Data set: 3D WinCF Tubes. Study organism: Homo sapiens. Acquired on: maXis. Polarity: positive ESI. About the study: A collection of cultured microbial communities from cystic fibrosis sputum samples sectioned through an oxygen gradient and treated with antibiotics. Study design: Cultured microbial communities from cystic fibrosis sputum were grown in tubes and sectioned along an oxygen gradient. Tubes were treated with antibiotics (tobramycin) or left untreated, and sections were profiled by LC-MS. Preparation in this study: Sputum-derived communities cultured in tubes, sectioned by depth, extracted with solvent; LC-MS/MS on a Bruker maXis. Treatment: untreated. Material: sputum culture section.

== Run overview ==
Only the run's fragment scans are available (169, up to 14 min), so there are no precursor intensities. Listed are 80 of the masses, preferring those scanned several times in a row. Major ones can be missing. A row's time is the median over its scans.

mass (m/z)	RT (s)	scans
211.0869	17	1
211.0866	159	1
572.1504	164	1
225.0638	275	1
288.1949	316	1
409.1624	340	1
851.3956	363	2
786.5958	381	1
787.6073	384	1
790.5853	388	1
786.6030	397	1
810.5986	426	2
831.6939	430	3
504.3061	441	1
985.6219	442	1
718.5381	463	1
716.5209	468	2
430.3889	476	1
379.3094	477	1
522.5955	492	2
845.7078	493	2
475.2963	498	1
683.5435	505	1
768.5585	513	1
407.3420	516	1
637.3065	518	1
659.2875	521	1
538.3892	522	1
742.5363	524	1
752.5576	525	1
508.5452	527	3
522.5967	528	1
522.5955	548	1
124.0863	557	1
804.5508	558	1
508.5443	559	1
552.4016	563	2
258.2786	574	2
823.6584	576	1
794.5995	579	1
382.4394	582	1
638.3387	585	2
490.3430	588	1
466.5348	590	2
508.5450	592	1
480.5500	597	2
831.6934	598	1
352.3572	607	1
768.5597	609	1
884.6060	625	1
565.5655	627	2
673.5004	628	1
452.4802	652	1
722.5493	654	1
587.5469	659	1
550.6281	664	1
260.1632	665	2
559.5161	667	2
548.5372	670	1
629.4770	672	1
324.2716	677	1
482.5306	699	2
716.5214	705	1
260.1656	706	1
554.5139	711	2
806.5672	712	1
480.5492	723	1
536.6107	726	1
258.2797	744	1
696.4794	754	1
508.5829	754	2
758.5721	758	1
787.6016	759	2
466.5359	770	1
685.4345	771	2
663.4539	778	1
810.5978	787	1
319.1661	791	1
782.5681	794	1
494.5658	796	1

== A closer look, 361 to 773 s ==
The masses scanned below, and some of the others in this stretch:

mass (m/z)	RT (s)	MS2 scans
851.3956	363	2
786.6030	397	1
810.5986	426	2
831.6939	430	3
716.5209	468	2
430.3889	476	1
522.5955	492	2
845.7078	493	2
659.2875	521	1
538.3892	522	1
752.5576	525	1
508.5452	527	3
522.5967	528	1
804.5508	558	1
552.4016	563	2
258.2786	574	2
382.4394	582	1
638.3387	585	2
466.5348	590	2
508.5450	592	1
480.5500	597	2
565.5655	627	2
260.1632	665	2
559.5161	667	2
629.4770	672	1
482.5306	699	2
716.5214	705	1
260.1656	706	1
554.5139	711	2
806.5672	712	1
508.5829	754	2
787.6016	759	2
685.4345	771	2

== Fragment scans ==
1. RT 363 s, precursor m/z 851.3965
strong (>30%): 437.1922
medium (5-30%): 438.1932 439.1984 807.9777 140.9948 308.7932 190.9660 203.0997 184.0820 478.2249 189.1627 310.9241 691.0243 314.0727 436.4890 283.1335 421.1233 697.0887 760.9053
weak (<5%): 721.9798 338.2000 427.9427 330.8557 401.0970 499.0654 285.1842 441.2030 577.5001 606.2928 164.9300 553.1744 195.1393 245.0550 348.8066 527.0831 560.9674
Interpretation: Best ion formula, uncertain: C48H60NaO12+. This scan alone may not settle the call.
Peak assignments:
- 189.1627 = C14H21+
- 245.0550 = C15H10NaO2+
- 283.1335 = C18H19O3+
- 285.1842 = C19H25O2+

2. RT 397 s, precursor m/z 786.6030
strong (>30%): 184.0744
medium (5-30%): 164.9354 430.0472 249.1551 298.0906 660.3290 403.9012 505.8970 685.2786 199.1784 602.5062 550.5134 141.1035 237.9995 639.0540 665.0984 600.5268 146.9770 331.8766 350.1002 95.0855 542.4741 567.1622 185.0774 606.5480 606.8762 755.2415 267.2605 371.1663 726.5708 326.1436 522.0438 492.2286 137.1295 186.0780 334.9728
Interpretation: Best ion formula, uncertain: C44H85NO8P+. Likely class: Glycerophospholipids.
Peak assignments:
- 95.0855 = C7H11+
- 542.4741 = C32H64NO5+
- 726.5708 = C42H81NO6P+ (loss of C2H4O2)

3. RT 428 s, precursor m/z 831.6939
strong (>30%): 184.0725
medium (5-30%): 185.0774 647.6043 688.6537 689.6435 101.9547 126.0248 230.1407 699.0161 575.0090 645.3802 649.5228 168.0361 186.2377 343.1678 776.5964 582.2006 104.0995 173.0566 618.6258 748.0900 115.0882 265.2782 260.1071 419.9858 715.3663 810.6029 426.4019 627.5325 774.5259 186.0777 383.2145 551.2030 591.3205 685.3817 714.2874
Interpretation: A weak lead: SM 42:0;O4, C47H97N2O8P, [M+H-H2O]+.

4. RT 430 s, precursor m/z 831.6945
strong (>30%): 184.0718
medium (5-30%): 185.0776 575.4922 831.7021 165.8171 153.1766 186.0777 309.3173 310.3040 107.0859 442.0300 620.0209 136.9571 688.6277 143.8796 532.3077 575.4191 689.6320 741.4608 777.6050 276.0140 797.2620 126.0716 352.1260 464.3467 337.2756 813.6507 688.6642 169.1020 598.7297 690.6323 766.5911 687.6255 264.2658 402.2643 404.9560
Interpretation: Likely the lipid SM 42:1;O3 (C47H95N2O7P, [M+H]+).
Peak assignments:
- 107.0859 = C8H11+
- 169.1020 = C13H13+
- 264.2658 = C18H34N+
- 402.2643 = C24H36NO4+
- 464.3467 = C24H51NO5P+
- 575.4191 = C30H60N2O6P+
- 575.4922 = C32H68N2O4P+
- 831.7021 = C47H96N2O7P+ precursor

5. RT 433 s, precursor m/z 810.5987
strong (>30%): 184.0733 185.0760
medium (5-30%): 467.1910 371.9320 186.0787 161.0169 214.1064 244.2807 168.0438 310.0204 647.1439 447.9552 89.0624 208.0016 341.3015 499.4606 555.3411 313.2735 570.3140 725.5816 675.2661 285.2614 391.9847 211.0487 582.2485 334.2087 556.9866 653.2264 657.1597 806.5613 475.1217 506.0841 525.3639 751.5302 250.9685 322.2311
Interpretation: Likely the lipid PC 38:4 (C46H84NO8P, [M+H]+).
Peak assignments:
- 168.0438 = C11H6NO+
- 214.1064 = C10H16NO4+
- 313.2735 = C19H37O3+
- 341.3015 = C21H41O3+
- 555.3411 = C30H52O7P+
- 570.3140 = C29H49NO8P+
- 725.5816 = C43H82O6P+ (loss of C3H3NO2)
- 751.5302 = C43H76O8P+ (loss of C3H9N)

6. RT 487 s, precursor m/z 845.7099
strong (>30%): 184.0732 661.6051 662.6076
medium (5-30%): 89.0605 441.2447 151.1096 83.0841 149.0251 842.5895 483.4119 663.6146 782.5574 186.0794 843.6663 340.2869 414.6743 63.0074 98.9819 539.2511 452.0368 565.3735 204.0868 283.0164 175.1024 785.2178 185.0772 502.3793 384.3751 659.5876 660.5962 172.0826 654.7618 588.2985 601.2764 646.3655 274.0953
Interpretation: A weak lead: PC O-40:2, C48H94NO7P, [M+NH4]+.
Peak assignments:
- 63.0074 = CH3O3+
- 83.0841 = C6H11+
- 483.4119 = C28H55N2O4+
- 662.6076 = C42H80NO4+

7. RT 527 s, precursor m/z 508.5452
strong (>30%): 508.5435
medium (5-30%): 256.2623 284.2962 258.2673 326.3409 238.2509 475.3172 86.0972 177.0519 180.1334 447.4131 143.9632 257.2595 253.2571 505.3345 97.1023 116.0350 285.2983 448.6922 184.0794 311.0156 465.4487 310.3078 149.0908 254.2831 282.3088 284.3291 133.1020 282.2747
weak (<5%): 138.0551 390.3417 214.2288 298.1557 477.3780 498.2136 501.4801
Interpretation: Best ion formula, uncertain: C34H70NO+.

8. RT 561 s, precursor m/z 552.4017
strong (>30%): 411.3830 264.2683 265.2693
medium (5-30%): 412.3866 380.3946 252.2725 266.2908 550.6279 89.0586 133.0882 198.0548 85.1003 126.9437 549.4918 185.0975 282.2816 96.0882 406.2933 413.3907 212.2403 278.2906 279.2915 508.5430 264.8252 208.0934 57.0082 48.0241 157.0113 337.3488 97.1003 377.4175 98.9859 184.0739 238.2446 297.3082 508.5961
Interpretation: Best ion formula, uncertain: C28H59NO7P+. Likely class: Glycerophospholipids.
Peak assignments:
- 85.1003 = C6H13+
- 97.1003 = C7H13+
- 264.2683 = C18H34N+
- 411.3830 = C26H51O3+

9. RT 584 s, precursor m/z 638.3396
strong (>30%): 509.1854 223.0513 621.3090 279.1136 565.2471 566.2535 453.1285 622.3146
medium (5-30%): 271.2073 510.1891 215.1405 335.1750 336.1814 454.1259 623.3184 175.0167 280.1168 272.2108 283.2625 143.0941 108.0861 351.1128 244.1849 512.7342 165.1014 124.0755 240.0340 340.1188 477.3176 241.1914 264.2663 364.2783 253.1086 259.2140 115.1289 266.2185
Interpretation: Best ion formula, uncertain: C33H54NO7P2+. This scan alone may not settle the call.
Peak assignments:
- 215.1405 = C15H19O+
- 223.0513 = C11H12O3P+
- 264.2663 = C18H34N+
- 283.2625 = C18H35O2+
- 351.1128 = C14H25O6P2+
- 509.1854 = C25H35O7P2+
- 565.2471 = C29H43O7P2+ (loss of C4H11N)
- 621.3090 = C33H51O7P2+ (loss of NH3)

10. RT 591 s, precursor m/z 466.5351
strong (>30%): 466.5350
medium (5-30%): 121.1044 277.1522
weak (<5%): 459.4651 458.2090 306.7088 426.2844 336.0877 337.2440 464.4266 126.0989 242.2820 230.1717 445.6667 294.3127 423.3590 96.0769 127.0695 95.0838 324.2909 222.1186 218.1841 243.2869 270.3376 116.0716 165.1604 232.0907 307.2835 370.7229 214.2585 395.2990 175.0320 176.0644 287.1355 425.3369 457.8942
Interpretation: Best ion formula, uncertain: C32H68N+. This scan alone may not settle the call.

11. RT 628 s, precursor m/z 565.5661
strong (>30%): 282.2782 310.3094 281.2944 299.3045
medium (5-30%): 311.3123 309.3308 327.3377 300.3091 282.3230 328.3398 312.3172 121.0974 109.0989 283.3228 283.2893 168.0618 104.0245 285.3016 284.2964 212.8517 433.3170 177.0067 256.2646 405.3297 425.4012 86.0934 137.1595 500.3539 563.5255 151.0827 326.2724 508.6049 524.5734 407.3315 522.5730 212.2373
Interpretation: Best ion formula, uncertain: C36H73N2O2+.
Ranked candidates for C36H72N2O2 [M+H]+:
- N-[2-(hexadecanoylamino)ethyl]octadecanamide, CCCCCCCCCCCCCCCCCC(=O)NCCNC(=O)CCCCCCCCCCCCCCC (0.29)
- N-[4-(hexadecanoylamino)butyl]hexadecanamide, CCCCCCCCCCCCCCCC(=O)NCCCCNC(=O)CCCCCCCCCCCCCCC (0.10)
- none of these (0.61)
Peak assignments:
- 121.0974 = C4H13N2O2+
- 212.2373 = C14H30N+
- 256.2646 = C16H34NO+
- 281.2944 = C18H37N2+
- 282.2782 = C18H36NO+
- 299.3045 = C18H39N2O+
- 310.3094 = C20H40NO+
- 327.3377 = C20H43N2O+

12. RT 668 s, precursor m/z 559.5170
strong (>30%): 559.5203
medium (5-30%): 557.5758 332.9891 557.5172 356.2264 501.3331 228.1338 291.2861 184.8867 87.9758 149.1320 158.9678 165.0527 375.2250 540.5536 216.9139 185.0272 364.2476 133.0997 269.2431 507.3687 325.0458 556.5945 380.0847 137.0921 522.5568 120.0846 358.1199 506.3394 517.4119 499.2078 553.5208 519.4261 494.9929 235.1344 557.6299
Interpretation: Best ion formula, uncertain: C34H68N2NaO2+. Another ion of the same compound would help confirm this.

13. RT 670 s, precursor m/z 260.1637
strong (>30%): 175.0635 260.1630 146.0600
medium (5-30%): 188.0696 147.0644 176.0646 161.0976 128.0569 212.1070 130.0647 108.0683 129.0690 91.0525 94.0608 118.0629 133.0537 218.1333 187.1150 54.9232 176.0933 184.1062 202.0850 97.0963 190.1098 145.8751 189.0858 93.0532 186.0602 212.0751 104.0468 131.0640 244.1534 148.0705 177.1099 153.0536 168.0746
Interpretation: Likely 2-heptyl-3-hydroxy-4(1H)-Quinolone, CCCCCCCc1nc2ccccc2c(O)c1O or a close isomer (C16H21NO2, [M+H]+). Likely class: Quinolines and derivatives.
Ranked candidates for C16H21NO2 [M+H]+:
- 2-heptyl-3-hydroxy-4(1H)-Quinolone, CCCCCCCc1nc2ccccc2c(O)c1O (0.43)
- none of these (0.57)
Peak assignments:
- 91.0525 = C7H7+
- 129.0690 = C10H9+
- 130.0647 = C9H8N+
- 146.0600 = C9H8NO+
- 188.0696 = C11H10NO2+ (loss of C5H12)
- 202.0850 = C12H12NO2+ (loss of C4H10)
- 212.1070 = C14H14NO+
- 260.1630 = C16H22NO2+ precursor

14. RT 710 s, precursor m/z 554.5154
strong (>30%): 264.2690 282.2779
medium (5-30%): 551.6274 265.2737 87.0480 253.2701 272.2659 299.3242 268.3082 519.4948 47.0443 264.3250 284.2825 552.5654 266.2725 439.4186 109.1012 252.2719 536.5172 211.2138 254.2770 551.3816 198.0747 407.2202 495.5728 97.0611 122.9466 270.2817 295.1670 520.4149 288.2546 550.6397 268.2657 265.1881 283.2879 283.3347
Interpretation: Likely the lipid Cer 34:1;O3 (C34H67NO4, [M+H]+). Some main peaks are unassigned, so the spectrum may be mixed.

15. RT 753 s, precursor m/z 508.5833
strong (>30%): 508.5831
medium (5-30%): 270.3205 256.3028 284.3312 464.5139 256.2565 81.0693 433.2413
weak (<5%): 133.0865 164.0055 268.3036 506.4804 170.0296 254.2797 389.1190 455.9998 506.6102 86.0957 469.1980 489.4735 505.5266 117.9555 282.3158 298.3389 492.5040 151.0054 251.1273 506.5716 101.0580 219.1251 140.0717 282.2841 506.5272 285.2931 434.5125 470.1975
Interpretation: Best ion formula, uncertain: C35H74N+. This scan alone may not settle the call.

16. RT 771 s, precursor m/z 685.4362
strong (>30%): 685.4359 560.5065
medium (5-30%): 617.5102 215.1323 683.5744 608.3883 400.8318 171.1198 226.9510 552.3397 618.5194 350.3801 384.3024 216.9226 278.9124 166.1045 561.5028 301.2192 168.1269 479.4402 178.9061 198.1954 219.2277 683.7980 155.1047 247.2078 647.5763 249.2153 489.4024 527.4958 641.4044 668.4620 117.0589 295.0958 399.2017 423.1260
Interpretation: Ion formula C42H63NaO4P+; adduct and structure open. Another ion of the same compound would help confirm this.

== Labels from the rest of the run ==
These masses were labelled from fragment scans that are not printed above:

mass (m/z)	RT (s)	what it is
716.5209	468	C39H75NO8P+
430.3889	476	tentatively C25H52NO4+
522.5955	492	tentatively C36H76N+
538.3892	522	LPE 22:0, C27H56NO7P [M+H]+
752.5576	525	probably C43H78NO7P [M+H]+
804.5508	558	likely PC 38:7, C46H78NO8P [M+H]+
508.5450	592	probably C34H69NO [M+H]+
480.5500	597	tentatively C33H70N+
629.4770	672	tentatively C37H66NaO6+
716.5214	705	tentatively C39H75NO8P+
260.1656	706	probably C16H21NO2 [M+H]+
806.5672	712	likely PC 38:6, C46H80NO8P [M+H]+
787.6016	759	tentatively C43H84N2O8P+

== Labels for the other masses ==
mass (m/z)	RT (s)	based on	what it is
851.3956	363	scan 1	tentatively C48H60NaO12+
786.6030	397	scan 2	tentatively C44H85NO8P+
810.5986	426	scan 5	likely PC 38:4, C46H84NO8P [M+H]+
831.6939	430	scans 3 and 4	likely SM 42:1;O3, C47H95N2O7P [M+H]+
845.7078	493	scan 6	tentatively PC O-40:2, C48H94NO7P [M+NH4]+
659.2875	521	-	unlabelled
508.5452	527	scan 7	tentatively C34H70NO+
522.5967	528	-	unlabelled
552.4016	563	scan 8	tentatively C28H59NO7P+
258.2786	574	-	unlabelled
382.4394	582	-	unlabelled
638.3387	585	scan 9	tentatively C33H54NO7P2+
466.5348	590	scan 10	tentatively C32H68N+
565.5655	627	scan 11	tentatively C36H73N2O2+
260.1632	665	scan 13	likely 2-heptyl-3-hydroxy-4(1H)-Quinolone or an isomer, C16H21NO2 [M+H]+
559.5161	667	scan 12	tentatively C34H68N2NaO2+
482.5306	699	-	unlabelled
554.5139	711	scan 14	likely Cer 34:1;O3, C34H67NO4 [M+H]+ (the spectrum may be mixed)
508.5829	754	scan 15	tentatively C35H74N+
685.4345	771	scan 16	probably C42H63NaO4P+